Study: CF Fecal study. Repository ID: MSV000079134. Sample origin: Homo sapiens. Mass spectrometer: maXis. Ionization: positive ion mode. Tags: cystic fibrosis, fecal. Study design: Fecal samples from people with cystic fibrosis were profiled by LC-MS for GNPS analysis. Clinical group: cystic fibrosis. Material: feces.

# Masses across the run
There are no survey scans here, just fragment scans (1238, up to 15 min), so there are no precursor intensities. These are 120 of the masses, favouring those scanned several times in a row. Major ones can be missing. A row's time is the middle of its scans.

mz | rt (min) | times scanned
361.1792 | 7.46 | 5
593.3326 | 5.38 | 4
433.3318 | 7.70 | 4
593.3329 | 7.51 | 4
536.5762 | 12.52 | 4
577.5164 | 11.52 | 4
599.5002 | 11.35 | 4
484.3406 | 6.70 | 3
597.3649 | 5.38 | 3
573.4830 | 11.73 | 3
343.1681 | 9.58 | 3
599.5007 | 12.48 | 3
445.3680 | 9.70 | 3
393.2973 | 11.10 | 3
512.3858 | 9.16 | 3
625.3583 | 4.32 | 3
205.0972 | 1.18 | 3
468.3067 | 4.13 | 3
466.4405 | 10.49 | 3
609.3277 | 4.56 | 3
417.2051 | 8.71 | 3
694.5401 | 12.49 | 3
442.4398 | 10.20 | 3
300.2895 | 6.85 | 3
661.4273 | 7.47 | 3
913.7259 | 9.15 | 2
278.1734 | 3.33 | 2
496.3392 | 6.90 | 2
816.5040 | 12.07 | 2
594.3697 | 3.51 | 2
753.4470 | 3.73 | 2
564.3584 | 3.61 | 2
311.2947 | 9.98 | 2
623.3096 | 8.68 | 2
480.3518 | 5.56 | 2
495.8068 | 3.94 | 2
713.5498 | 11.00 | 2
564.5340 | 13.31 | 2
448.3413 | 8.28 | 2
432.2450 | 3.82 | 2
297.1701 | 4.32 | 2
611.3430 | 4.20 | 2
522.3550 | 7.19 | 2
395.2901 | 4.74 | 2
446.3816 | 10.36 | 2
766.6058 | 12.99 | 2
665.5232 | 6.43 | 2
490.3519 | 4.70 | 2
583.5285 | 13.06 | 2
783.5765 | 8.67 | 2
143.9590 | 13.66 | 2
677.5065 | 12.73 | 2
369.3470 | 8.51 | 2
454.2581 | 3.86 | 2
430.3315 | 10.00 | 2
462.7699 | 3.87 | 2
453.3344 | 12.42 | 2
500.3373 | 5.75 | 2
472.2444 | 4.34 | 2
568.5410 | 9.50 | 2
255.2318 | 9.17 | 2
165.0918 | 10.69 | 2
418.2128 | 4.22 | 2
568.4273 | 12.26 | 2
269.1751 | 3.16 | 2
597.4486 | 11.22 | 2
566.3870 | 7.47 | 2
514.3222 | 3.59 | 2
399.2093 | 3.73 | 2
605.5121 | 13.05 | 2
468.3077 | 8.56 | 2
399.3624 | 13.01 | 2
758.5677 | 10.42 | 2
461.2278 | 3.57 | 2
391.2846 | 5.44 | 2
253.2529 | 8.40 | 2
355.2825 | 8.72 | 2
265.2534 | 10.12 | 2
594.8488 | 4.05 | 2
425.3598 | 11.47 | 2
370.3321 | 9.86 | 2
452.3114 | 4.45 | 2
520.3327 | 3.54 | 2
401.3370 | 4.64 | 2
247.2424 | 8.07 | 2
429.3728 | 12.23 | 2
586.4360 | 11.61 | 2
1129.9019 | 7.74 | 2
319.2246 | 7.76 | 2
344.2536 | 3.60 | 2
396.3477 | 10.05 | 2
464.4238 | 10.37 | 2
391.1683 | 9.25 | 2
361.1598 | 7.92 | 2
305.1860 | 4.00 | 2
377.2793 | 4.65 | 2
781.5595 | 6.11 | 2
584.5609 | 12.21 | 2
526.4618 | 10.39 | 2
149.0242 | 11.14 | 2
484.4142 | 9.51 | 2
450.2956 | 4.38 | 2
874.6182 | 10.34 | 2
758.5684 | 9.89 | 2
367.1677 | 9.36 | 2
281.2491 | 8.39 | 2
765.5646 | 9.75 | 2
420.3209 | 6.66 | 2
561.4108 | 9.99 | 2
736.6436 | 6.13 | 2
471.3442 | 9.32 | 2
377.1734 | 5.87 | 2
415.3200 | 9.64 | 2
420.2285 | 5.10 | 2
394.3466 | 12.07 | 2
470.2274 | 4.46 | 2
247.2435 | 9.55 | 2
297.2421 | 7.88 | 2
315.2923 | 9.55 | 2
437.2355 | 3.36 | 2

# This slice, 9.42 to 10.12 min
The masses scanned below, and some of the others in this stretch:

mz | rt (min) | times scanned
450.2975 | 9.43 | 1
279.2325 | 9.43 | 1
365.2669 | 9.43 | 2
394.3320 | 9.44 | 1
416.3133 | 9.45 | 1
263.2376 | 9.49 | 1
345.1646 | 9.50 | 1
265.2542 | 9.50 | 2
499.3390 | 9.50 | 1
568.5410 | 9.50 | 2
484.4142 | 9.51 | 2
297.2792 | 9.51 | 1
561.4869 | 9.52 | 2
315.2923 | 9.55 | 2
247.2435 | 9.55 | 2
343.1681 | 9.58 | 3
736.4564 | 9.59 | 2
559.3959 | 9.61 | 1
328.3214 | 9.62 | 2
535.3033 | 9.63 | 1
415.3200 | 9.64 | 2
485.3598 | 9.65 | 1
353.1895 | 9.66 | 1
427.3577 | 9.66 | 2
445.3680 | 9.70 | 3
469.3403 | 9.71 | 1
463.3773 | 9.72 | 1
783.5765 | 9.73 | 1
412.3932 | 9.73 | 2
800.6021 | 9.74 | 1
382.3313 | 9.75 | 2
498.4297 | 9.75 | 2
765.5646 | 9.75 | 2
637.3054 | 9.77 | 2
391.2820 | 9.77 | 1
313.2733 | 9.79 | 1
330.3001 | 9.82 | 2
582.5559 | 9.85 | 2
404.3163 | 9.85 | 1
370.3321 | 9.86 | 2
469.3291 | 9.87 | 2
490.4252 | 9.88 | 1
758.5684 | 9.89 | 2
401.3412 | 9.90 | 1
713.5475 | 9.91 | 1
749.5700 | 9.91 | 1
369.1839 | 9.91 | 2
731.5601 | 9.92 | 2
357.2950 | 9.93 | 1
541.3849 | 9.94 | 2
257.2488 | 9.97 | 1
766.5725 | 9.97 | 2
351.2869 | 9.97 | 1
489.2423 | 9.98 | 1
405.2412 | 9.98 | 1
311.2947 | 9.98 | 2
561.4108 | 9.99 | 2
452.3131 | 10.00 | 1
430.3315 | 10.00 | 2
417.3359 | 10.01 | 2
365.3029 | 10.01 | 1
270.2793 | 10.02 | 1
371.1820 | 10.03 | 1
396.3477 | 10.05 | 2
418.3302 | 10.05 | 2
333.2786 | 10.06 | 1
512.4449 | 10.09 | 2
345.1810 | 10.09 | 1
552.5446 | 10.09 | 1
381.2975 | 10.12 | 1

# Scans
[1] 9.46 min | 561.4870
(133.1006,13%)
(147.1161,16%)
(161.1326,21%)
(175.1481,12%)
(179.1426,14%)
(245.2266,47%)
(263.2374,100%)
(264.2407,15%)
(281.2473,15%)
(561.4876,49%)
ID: Composition C36H65O4+; not identified further. Likely class: Fatty Acyls.
Peak formulas, by exact mass: m/z 561.4876 C36H65O4+ precursor | m/z 281.2473 C18H33O2+ | m/z 263.2374 C18H31O+ | m/z 245.2266 C18H29+ | m/z 179.1426 C12H19O+ | m/z 175.1481 C13H19+ | m/z 161.1326 C12H17+ | m/z 147.1161 C11H15+ | m/z 133.1006 C10H13+

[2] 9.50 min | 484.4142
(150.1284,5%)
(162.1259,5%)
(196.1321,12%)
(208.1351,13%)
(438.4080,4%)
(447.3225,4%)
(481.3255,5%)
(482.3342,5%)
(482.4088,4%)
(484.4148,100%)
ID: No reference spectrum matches. No confident formula. Losses from the precursor: CH2O2 to 438.4080. By mass alone: 150.1284 C10H16N+.

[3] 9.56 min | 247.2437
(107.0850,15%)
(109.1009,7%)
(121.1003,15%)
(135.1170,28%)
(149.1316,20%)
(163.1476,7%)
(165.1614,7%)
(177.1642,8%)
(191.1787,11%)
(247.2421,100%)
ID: Composition C18H31+; not identified further.
Peak formulas, by exact mass: m/z 247.2421 C18H31+ precursor | m/z 191.1787 C14H23+ (C4H8 lost) | m/z 177.1642 C13H21+ (C5H10 lost) | m/z 163.1476 C12H19+ (C6H12 lost) | m/z 149.1316 C11H17+ (C7H14 lost) | m/z 135.1170 C10H15+ | m/z 121.1003 C9H13+ | m/z 109.1009 C8H13+ | m/z 107.0850 C8H11+

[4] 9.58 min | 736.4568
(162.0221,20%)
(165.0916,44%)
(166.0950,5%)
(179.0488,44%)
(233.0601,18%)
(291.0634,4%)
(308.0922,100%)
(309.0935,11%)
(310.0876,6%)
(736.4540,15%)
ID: C39H66N3O8S+; most likely C39H65N3O8S as [M+H]+. No structure assigned.
Peak formulas, by exact mass: m/z 736.4540 C39H66N3O8S+ precursor | m/z 165.0916 C10H13O2+ | m/z 162.0221 C5H8NO3S+

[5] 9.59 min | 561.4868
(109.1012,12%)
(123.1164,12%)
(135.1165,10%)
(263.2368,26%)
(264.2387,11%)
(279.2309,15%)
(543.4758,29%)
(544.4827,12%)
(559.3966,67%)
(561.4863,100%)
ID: Ion formula probably C36H65O4+.
Peak formulas, by exact mass: m/z 561.4863 C36H65O4+ precursor | m/z 544.4827 C36H64O3+• | m/z 543.4758 C36H63O3+ (H2O lost) | m/z 279.2309 C18H31O2+ | m/z 263.2368 C18H31O+ | m/z 135.1165 C10H15+ | m/z 123.1164 C9H15+ | m/z 109.1012 C8H13+

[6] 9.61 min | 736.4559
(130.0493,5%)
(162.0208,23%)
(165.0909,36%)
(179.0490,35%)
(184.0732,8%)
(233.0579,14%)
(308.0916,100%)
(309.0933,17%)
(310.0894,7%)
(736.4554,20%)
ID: Composition C39H66N3O8S+; not identified further.
Peak formulas, by exact mass: m/z 736.4554 C39H66N3O8S+ precursor | m/z 310.0894 C18H16NO2S+ | m/z 233.0579 C8H13N2O4S+ | m/z 165.0909 C10H13O2+ | m/z 130.0493 C5H8NO3+

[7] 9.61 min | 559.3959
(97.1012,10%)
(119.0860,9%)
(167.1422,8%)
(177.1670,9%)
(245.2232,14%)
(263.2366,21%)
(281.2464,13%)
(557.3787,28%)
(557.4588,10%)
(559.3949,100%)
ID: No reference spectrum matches. Formula candidates: C29H55N2O8+ 0.25. By mass alone: 119.0860 C9H11+, 97.1012 C7H13+.

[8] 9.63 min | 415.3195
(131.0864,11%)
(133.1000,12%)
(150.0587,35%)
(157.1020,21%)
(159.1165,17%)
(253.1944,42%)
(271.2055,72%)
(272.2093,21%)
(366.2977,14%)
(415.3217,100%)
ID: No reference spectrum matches. No confident formula. By mass alone: 159.1165 C12H15+, 157.1020 C12H13+, 131.0864 C10H11+.

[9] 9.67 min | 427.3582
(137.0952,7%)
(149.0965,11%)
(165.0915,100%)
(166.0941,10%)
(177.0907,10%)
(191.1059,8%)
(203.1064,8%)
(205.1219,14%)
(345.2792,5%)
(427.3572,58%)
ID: Composition C29H47O2+; not identified further.
Peak formulas, by exact mass: m/z 427.3572 C29H47O2+ precursor | m/z 345.2792 C23H37O2+ (C6H10 lost) | m/z 205.1219 C13H17O2+ | m/z 203.1064 C13H15O2+ | m/z 191.1059 C12H15O2+ | m/z 177.0907 C11H13O2+ | m/z 165.0915 C10H13O2+ | m/z 149.0965 C10H13O+ | m/z 137.0952 C9H13O+

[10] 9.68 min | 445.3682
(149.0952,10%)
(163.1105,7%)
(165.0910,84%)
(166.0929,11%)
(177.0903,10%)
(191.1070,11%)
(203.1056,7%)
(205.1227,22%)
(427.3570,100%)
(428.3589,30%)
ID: Composition C29H49O3+; not identified further.
Peak formulas, by exact mass: m/z 427.3570 C29H47O2+ (H2O lost) | m/z 205.1227 C13H17O2+ | m/z 203.1056 C13H15O2+ | m/z 191.1070 C12H15O2+ | m/z 177.0903 C11H13O2+ | m/z 165.0910 C10H13O2+ | m/z 149.0952 C10H13O+

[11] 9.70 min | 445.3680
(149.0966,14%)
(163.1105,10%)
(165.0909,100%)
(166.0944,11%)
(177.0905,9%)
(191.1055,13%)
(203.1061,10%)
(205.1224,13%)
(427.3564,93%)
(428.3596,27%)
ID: Composition C29H49O3+; not identified further.
Peak formulas, by exact mass: m/z 427.3564 C29H47O2+ (H2O lost) | m/z 205.1224 C13H17O2+ | m/z 203.1061 C13H15O2+ | m/z 191.1055 C12H15O2+ | m/z 177.0905 C11H13O2+ | m/z 165.0909 C10H13O2+ | m/z 149.0966 C10H13O+

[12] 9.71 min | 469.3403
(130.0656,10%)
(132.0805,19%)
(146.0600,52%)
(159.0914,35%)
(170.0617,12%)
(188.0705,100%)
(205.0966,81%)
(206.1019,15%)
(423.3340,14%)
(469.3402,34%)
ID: C29H45N2O3+; most likely C29H44N2O3 as [M+H]+. No structure assigned. Likely class: Carboxylic acids and derivatives.
Peak formulas, by exact mass: m/z 469.3402 C29H45N2O3+ precursor | m/z 205.0966 C11H13N2O2+ | m/z 188.0705 C11H10NO2+ | m/z 159.0914 C10H11N2+ | m/z 146.0600 C9H8NO+ | m/z 132.0805 C9H10N+ | m/z 130.0656 C9H8N+

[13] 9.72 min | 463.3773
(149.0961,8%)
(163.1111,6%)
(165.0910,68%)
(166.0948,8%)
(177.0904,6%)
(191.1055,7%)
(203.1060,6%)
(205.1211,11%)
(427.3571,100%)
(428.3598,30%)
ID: [M+H]+ of C29H50O4; a weak lead is Cc1c(C)c2c(c(C)c1O)CCC(C)(CCCC(C)CCCC(C)(O)CCCC(C)(C)O)O2 or something close to it.
Ranked candidates for C29H50O4 [M+H]+: Cc1c(C)c2c(c(C)c1O)CCC(C)(CCCC(C)CCCC(C)(O)CCCC(C)(C)O)O2 37% | CC1=C(C)C(=O)C(CCC(C)(O)CCCC(C)CCCC(C)CCCC(C)(C)O)=C(C)C1=O 10% | Cc1c(C)c2c(c(C)c1O)CCC(C)(CCCC(C)CC(O)CC(C)CCCC(C)(C)O)O2 9% | Cc1c(C)c2c(c(C)c1O)CC(O)C(C)(CCCC(C)CCCC(C)CCCC(C)CO)O2 (in silico) 4% | something else 40%
Peak formulas, by exact mass: m/z 427.3571 C29H47O2+ (2 H2O lost) | m/z 205.1211 C13H17O2+ | m/z 203.1060 C13H15O2+ | m/z 191.1055 C12H15O2+ | m/z 177.0904 C11H13O2+ | m/z 165.0910 C10H13O2+ | m/z 163.1111 C11H15O+ | m/z 149.0961 C10H13O+

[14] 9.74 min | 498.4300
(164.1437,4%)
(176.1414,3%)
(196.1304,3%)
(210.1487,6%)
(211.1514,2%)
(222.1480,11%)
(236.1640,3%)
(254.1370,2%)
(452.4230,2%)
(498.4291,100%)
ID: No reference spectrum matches. Formula candidates: C33H56NO2+ 0.77. The first would be C33H55NO2 as [M+H]+. Under C33H56NO2+: assigned product ions: 452.4230 C32H54N+, 236.1640 C14H22NO2+, 222.1480 C13H20NO2+, 210.1487 C12H20NO2+, 164.1437 C11H18N+. Losses from the precursor: CH2O2 to 452.4230.

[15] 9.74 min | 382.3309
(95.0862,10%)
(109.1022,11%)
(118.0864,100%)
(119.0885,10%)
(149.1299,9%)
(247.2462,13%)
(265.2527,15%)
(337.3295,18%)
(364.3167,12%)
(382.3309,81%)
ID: A weak lead: FA 18:1 amide of valine, C23H43NO3, [M+H]+. This scan alone may not settle the call.
Peak formulas, by exact mass: m/z 382.3309 C23H44NO3+ precursor | m/z 265.2527 C18H33O+ | m/z 118.0864 C5H12NO2+ | m/z 95.0862 C7H11+

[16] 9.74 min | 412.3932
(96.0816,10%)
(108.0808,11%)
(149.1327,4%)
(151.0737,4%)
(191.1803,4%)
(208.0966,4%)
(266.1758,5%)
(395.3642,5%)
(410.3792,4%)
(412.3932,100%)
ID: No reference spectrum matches. No confident formula. By mass alone: 149.1327 C11H17+, 108.0808 C7H10N+, 96.0816 C6H10N+.

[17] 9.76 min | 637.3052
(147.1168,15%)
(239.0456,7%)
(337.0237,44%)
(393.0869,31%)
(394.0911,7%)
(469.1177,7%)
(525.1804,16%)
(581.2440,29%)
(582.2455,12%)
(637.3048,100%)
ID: Ion formula probably C33H51O8P2+.
Ranked candidates for C33H50O8P2 [M+H]+: CC(C)(C)c1ccc(OP2(=O)OCC3(CO2)COP(=O)(Oc2ccc(C(C)(C)C)cc2C(C)(C)C)OC3)c(C(C)(C)C)c1 47% | something else 53%
Peak formulas, by exact mass: m/z 637.3048 C33H51O8P2+ precursor | m/z 581.2440 C29H43O8P2+ (C4H8 lost) | m/z 525.1804 C25H35O8P2+ | m/z 469.1177 C21H27O8P2+ | m/z 393.0869 C15H23O8P2+ | m/z 337.0237 C11H15O8P2+ | m/z 147.1168 C11H15+

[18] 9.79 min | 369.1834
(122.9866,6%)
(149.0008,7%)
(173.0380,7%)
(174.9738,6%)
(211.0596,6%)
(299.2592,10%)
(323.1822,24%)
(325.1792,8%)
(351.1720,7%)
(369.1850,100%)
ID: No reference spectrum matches. No confident formula. Losses from the precursor: H2O to 351.1720.

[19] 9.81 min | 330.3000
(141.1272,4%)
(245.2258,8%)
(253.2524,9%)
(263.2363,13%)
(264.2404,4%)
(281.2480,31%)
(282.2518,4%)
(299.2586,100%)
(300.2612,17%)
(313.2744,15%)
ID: C19H40NO3+; most likely C19H36O3 as [M+NH4]+. No structure assigned.
Ranked candidates for C19H36O3 [M+NH4]+: Methyl 10-oxooctadecanoate, CCCCCCCCC(=O)CCCCCCCCC(=O)OC 26% | Methyl 12-oxooctadecanoate, CCCCCCC(=O)CCCCCCCCCCC(=O)OC 5% | Methyl 9-oxooctadecanoate, CCCCCCCCCC(=O)CCCCCCCC(=O)OC 3% | something else 66%
Peak formulas, by exact mass: m/z 313.2744 C19H37O3+ (NH3 lost) | m/z 299.2586 C18H35O3+ (CH5N lost) | m/z 281.2480 C18H33O2+ | m/z 263.2363 C18H31O+ | m/z 253.2524 C17H33O+ (C2H7NO2 lost) | m/z 245.2258 C18H29+ | m/z 141.1272 C9H17O+

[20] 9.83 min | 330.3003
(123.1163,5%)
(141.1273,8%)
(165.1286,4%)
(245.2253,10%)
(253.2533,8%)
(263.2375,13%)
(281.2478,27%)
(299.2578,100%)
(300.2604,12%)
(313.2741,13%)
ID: C19H40NO3+; most likely C19H36O3 as [M+NH4]+. No structure assigned. Likely class: Fatty Acyls.
Ranked candidates for C19H36O3 [M+NH4]+: Methyl 10-oxooctadecanoate, CCCCCCCCC(=O)CCCCCCCCC(=O)OC 26% | Methyl 12-oxooctadecanoate, CCCCCCC(=O)CCCCCCCCCCC(=O)OC 5% | Methyl 9-oxooctadecanoate, CCCCCCCCCC(=O)CCCCCCCC(=O)OC 3% | something else 66%
Peak formulas, by exact mass: m/z 313.2741 C19H37O3+ (NH3 lost) | m/z 299.2578 C18H35O3+ (CH5N lost) | m/z 281.2478 C18H33O2+ | m/z 263.2375 C18H31O+ | m/z 253.2533 C17H33O+ (C2H7NO2 lost) | m/z 245.2253 C18H29+ | m/z 141.1273 C9H17O+ | m/z 123.1163 C9H15+

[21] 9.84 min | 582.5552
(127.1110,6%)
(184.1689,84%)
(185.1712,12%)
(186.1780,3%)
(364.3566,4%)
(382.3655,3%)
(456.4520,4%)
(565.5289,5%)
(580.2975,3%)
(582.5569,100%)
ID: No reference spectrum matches. Formula candidates: C35H72N3O3+ 0.53. The first would be C35H71N3O3 as [M+H]+. Under C35H72N3O3+: peaks explained: 565.5289 C35H69N2O3+, 456.4520 C27H58N3O2+, 364.3566 C24H46NO+, 184.1689 C11H22NO+, 127.1110 C8H15O+.

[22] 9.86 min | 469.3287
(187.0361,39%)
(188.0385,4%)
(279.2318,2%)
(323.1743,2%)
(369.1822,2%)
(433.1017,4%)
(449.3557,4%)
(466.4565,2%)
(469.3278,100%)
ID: Ion formula probably C28H46NaO4+.
Peak formulas, by exact mass: m/z 469.3278 C28H46NaO4+ precursor | m/z 279.2318 C18H31O2+ | m/z 187.0361 C9H8NaO3+

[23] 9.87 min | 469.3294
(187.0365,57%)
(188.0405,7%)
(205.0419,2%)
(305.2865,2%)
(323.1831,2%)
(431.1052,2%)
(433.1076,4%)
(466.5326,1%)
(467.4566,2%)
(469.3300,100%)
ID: Ion formula probably C28H46NaO4+. Another ion of the same compound would help confirm this.
Peak formulas, by exact mass: m/z 469.3300 C28H46NaO4+ precursor | m/z 187.0365 C9H8NaO3+

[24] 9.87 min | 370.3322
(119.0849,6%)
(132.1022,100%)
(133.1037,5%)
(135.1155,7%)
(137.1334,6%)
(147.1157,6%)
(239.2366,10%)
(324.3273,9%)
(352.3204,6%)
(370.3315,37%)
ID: [M+H]+ of C22H43NO3; a weak lead is Leu-C16:0, CCCCCCCCCCCCCCCC(=O)NC(CC(C)C)C(=O)O or something close to it. Likely class: Carboxylic acids and derivatives.
Ranked candidates for C22H43NO3 [M+H]+: Leu-C16:0, CCCCCCCCCCCCCCCC(=O)NC(CC(C)C)C(=O)O 34% | N-Palmitoyl isoleucine, CCCCCCCCCCCCCCCC(=O)NC(C(=O)O)C(C)CC 7% | something else 59%
Peak formulas, by exact mass: m/z 370.3315 C22H44NO3+ precursor | m/z 352.3204 C22H42NO2+ (H2O lost) | m/z 324.3273 C21H42NO+ (CH2O2 lost) | m/z 239.2366 C16H31O+ | m/z 132.1022 C6H14NO2+ | m/z 119.0849 C9H11+

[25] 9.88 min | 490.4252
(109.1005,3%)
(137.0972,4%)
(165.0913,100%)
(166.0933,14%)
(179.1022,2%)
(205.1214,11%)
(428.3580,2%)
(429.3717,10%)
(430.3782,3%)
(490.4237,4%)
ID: Composition C31H56NO3+; not identified further. Likely class: Prenol lipids.
Peak formulas, by exact mass: m/z 490.4237 C31H56NO3+ precursor | m/z 429.3717 C29H49O2+ (C2H7NO lost) | m/z 205.1214 C13H17O2+ | m/z 165.0913 C10H13O2+

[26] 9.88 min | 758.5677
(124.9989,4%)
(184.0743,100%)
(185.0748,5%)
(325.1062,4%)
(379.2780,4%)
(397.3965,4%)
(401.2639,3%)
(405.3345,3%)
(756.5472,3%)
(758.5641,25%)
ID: [M+H]+ of PC 34:2, C42H80NO8P (rule-based lipid annotation).
Peak formulas, by exact mass: m/z 758.5641 C42H81NO8P+ precursor | m/z 184.0743 C5H15NO4P+

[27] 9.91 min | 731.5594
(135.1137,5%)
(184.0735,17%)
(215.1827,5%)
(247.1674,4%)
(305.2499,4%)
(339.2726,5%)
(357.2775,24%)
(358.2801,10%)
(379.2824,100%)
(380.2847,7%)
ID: C48H75O5+; most likely C48H74O5 as [M+H]+. No structure assigned.
Ranked candidates for C48H74O5 [M+H]+: CCC=CCC=CCC=CCC=CCC=CCC=CCCCCC(=O)OC1CCC2(C)C(CCC3C2CC(O)C2(C)C(C(C)CCC(=O)O)CCC32)C1 39% | something else 61%
Peak formulas, by exact mass: m/z 379.2824 C23H39O4+ | m/z 357.2775 C24H37O2+

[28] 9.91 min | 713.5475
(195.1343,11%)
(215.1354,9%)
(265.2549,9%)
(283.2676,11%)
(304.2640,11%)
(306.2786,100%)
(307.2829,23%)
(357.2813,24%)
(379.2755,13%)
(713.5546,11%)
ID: Comes out with scan 27, and the two masses fit one molecule, C48H74O5, as [M+H]+ there and [M+H-H2O]+ here. So this ion is probably C48H73O4+.

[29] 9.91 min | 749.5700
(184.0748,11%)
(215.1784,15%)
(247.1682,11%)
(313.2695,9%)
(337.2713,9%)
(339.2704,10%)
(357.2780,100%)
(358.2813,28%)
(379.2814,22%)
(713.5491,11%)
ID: Composition C48H77O6+; not identified further.
Peak formulas, by exact mass: m/z 713.5491 C48H73O4+ (2 H2O lost) | m/z 357.2780 C24H37O2+ | m/z 247.1682 C16H23O2+ | m/z 215.1784 C16H23+

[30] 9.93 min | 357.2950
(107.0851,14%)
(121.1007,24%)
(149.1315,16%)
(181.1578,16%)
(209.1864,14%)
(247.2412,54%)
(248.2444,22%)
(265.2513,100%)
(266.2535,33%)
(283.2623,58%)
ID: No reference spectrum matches. No confident formula. By mass alone: 149.1315 C11H17+, 121.1007 C9H13+, 107.0851 C8H11+.

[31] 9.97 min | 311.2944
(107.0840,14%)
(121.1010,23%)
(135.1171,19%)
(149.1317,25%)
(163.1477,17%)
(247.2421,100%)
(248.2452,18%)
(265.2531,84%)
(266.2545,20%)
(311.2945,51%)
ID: C20H39O2+; most likely C20H38O2 as [M+H]+. No structure assigned. Likely class: Fatty Acyls.
Peak formulas, by exact mass: m/z 311.2945 C20H39O2+ precursor | m/z 265.2531 C18H33O+ (C2H6O lost) | m/z 247.2421 C18H31+ | m/z 163.1477 C12H19+ | m/z 149.1317 C11H17+ | m/z 135.1171 C10H15+ | m/z 121.1010 C9H13+

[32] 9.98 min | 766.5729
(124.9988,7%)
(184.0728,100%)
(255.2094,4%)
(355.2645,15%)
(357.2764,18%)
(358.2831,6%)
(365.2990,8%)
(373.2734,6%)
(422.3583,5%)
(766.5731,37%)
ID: ether phosphatidylcholine; PC O-36:5; C44H80NO7P; [M+H]+.
Peak formulas, by exact mass: m/z 766.5731 C44H81NO7P+ precursor | m/z 373.2734 C24H37O3+ | m/z 355.2645 C24H35O2+ | m/z 255.2094 C19H27+ | m/z 184.0728 C5H15NO4P+ | m/z 124.9988 C2H6O4P+

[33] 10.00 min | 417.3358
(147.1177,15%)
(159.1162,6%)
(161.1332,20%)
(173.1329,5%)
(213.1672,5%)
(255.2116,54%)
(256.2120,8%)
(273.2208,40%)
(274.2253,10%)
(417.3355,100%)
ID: [M+H]+ of C27H44O3; best candidate, uncertain: Tigogenin, CC1CCC2(OC1)OC1CC3C4CCC5CC(O)CCC5(C)C4CCC3(C)C1C2C. Likely class: Prenol lipids.
Ranked candidates for C27H44O3 [M+H]+: Tigogenin, CC1CCC2(OC1)OC1CC3C4CCC5CC(O)CCC5(C)C4CCC3(C)C1C2C 55% | CC1CCC2(OC1)OC1CC3C4CCC5CCC(O)CC5(C)C4CCC3(C)C1C2C 9% | CC1=C(CCC(C)CO)OC2CC3C4CCC5CC(O)CCC5(C)C4CCC3(C)C12 3% | something else 33%
Peak formulas, by exact mass: m/z 417.3355 C27H45O3+ precursor | m/z 273.2208 C19H29O+ | m/z 255.2116 C19H27+ | m/z 173.1329 C13H17+ | m/z 161.1332 C12H17+ | m/z 159.1162 C12H15+ | m/z 147.1177 C11H15+

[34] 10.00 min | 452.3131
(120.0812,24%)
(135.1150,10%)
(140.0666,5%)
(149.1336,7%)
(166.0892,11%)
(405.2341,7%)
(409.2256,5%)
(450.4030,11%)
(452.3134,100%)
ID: A weak lead: FA 18:1 amide of phenylalanine, C27H43NO3, [M+Na]+.

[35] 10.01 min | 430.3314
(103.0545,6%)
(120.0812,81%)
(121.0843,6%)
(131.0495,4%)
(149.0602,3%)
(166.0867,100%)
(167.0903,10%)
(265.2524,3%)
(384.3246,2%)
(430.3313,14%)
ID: Elutes with scan 34, and together they fit one molecule, C27H43NO3, as [M+Na]+ there and [M+H]+ here. The ion is then C27H44NO3+.
Peak formulas, by exact mass: m/z 430.3313 C27H44NO3+ precursor | m/z 166.0867 C9H12NO2+ | m/z 120.0812 C8H10N+ | m/z 103.0545 C8H7+

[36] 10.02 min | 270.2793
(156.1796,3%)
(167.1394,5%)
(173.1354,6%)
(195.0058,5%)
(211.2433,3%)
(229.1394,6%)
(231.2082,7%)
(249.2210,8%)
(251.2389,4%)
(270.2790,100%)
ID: Composition C17H36NO+; not identified further. This scan alone may not settle the call.

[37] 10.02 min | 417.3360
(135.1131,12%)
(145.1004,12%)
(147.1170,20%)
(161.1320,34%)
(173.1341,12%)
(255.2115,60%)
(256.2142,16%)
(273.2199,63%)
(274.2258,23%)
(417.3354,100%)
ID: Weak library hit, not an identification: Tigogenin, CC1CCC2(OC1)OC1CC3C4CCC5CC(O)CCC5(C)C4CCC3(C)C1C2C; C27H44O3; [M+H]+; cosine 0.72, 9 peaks. Formula candidates: C27H45O3+ 0.73. Under C27H45O3+: peaks explained: 273.2199 C19H29O+, 255.2115 C19H27+, 161.1320 C12H17+, 147.1170 C11H15+, 145.1004 C11H13+.

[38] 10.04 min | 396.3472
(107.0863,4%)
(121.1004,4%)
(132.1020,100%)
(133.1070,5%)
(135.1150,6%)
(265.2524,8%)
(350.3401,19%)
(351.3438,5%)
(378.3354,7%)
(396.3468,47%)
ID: A weak lead: FA 18:1 amide of leucine, C24H45NO3, [M+H]+.
Peak formulas, by exact mass: m/z 396.3468 C24H46NO3+ precursor | m/z 378.3354 C24H44NO2+ (H2O lost) | m/z 350.3401 C23H44NO+ (CH2O2 lost) | m/z 265.2524 C18H33O+ | m/z 132.1020 C6H14NO2+ | m/z 121.1004 C9H13+ | m/z 107.0863 C8H11+

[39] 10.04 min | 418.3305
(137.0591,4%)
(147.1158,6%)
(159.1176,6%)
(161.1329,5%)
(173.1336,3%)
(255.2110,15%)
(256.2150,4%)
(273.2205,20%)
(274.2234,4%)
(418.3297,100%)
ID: Comes out with scan 38, and the two masses fit one molecule, C24H45NO3, as [M+H]+ there and [M+Na]+ here. So this ion is probably C24H45NNaO3+.

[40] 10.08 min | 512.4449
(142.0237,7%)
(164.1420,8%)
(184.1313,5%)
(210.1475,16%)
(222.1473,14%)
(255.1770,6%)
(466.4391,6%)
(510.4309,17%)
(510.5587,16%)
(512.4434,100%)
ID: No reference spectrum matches. No confident formula. Losses from the precursor: CH2O2 to 466.4391.

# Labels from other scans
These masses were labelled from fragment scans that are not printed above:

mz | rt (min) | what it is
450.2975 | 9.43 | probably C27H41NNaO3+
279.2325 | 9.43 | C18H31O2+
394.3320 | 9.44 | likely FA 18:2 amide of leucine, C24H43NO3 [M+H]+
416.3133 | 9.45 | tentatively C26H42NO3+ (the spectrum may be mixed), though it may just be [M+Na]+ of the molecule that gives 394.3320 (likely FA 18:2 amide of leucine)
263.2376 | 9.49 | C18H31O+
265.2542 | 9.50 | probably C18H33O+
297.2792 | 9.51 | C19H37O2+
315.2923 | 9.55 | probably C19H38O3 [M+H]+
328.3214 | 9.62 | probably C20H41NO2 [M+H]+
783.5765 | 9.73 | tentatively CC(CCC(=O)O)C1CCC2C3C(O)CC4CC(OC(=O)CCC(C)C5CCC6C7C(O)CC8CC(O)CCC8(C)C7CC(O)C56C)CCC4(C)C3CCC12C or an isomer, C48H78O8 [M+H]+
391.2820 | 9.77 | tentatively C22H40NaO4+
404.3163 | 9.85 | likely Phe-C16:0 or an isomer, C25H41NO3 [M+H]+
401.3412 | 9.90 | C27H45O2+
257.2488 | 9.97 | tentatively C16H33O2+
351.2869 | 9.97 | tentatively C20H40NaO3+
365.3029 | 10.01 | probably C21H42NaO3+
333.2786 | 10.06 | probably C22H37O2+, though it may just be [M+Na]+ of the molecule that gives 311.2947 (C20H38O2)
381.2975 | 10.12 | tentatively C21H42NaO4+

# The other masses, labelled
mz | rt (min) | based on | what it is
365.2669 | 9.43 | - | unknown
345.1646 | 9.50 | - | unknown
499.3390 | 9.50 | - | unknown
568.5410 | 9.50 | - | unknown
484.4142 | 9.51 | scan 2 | unknown
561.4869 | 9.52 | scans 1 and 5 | C36H65O4+
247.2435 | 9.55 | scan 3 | C18H31+
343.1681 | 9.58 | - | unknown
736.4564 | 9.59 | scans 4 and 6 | probably C39H65N3O8S [M+H]+
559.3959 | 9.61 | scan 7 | unknown
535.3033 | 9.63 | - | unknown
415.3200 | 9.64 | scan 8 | unknown
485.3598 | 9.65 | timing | probably [M+Na]+ of the molecule that gives 463.3773 (C29H50O4)
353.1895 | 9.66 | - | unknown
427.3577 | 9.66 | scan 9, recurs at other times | C29H47O2+ (perhaps background, or a peak's tail)
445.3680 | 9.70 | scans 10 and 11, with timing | probably [M+H-H2O]+ of the molecule that gives 463.3773 (C29H50O4)
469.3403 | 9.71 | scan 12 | probably C29H44N2O3 [M+H]+
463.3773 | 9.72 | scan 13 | tentatively Cc1c(C)c2c(c(C)c1O)CCC(C)(CCCC(C)CCCC(C)(O)CCCC(C)(C)O)O2 or an isomer, C29H50O4 [M+H]+
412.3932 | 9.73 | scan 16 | unknown
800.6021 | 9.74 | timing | probably [M+NH4]+ of the molecule that gives 783.5765 (C48H78O8)
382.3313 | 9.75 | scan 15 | tentatively FA 18:1 amide of valine, C23H43NO3 [M+H]+
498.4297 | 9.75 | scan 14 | unknown
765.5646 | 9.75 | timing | probably [M+H-H2O]+ of the molecule that gives 783.5765 (C48H78O8)
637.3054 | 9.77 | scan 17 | tentatively C33H51O8P2+
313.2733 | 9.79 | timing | probably [M+H]+ of the molecule that gives 330.3001 (C19H36O3)
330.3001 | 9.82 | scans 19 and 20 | probably C19H36O3 [M+NH4]+
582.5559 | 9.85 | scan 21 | unknown
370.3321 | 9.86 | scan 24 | tentatively Leu-C16:0 or an isomer, C22H43NO3 [M+H]+
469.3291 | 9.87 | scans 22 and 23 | tentatively C28H46NaO4+
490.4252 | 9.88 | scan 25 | C31H56NO3+
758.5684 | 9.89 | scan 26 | PC 34:2, C42H80NO8P [M+H]+
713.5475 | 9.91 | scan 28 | tentatively C48H73O4+ (the spectrum may be mixed)
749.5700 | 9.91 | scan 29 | C48H77O6+
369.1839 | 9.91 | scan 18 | unknown
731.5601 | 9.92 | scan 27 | probably C48H74O5 [M+H]+
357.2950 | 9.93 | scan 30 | unknown
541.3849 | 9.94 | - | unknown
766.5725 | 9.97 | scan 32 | PC O-36:5, C44H80NO7P [M+H]+
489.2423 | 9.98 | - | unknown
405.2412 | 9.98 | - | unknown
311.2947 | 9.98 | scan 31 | probably C20H38O2 [M+H]+
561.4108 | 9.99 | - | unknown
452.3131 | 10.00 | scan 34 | tentatively FA 18:1 amide of phenylalanine, C27H43NO3 [M+Na]+
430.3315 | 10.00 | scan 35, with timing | probably [M+H]+ of the molecule that gives 452.3131 (tentatively FA 18:1 amide of phenylalanine)
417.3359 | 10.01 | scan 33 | tentatively Tigogenin, C27H44O3 [M+H]+
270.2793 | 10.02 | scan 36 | probably C17H36NO+
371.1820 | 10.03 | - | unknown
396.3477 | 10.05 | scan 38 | tentatively FA 18:1 amide of leucine, C24H45NO3 [M+H]+
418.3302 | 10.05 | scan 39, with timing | probably [M+Na]+ of the molecule that gives 396.3477 (tentatively FA 18:1 amide of leucine)
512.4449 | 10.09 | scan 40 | unknown
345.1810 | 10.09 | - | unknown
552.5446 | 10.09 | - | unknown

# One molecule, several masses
- At 9.72 min, 3 masses probably come from one molecule, tentatively Cc1c(C)c2c(c(C)c1O)CCC(C)(CCCC(C)CCCC(C)(O)CCCC(C)(C)O)O2 or an isomer (C29H50O4): 463.3773 [M+H]+, 485.3598 [M+Na]+ and 445.3680 [M+H-H2O]+.
- At 9.73 min, 3 masses probably come from one molecule, tentatively CC(CCC(=O)O)C1CCC2C3C(O)CC4CC(OC(=O)CCC(C)C5CCC6C7C(O)CC8CC(O)CCC8(C)C7CC(O)C56C)CCC4(C)C3CCC12C or an isomer (C48H78O8): 783.5765 [M+H]+, 800.6021 [M+NH4]+ and 765.5646 [M+H-H2O]+.
- At 9.82 min, 2 masses probably come from one molecule, C19H36O3: 330.3001 [M+NH4]+ and 313.2733 [M+H]+.
- At 10.00 min, 2 masses probably come from one molecule, tentatively FA 18:1 amide of phenylalanine (C27H43NO3): 452.3131 [M+Na]+ and 430.3315 [M+H]+.
- At 10.05 min, 2 masses probably come from one molecule, tentatively FA 18:1 amide of leucine (C24H45NO3): 396.3477 [M+H]+ and 418.3302 [M+Na]+.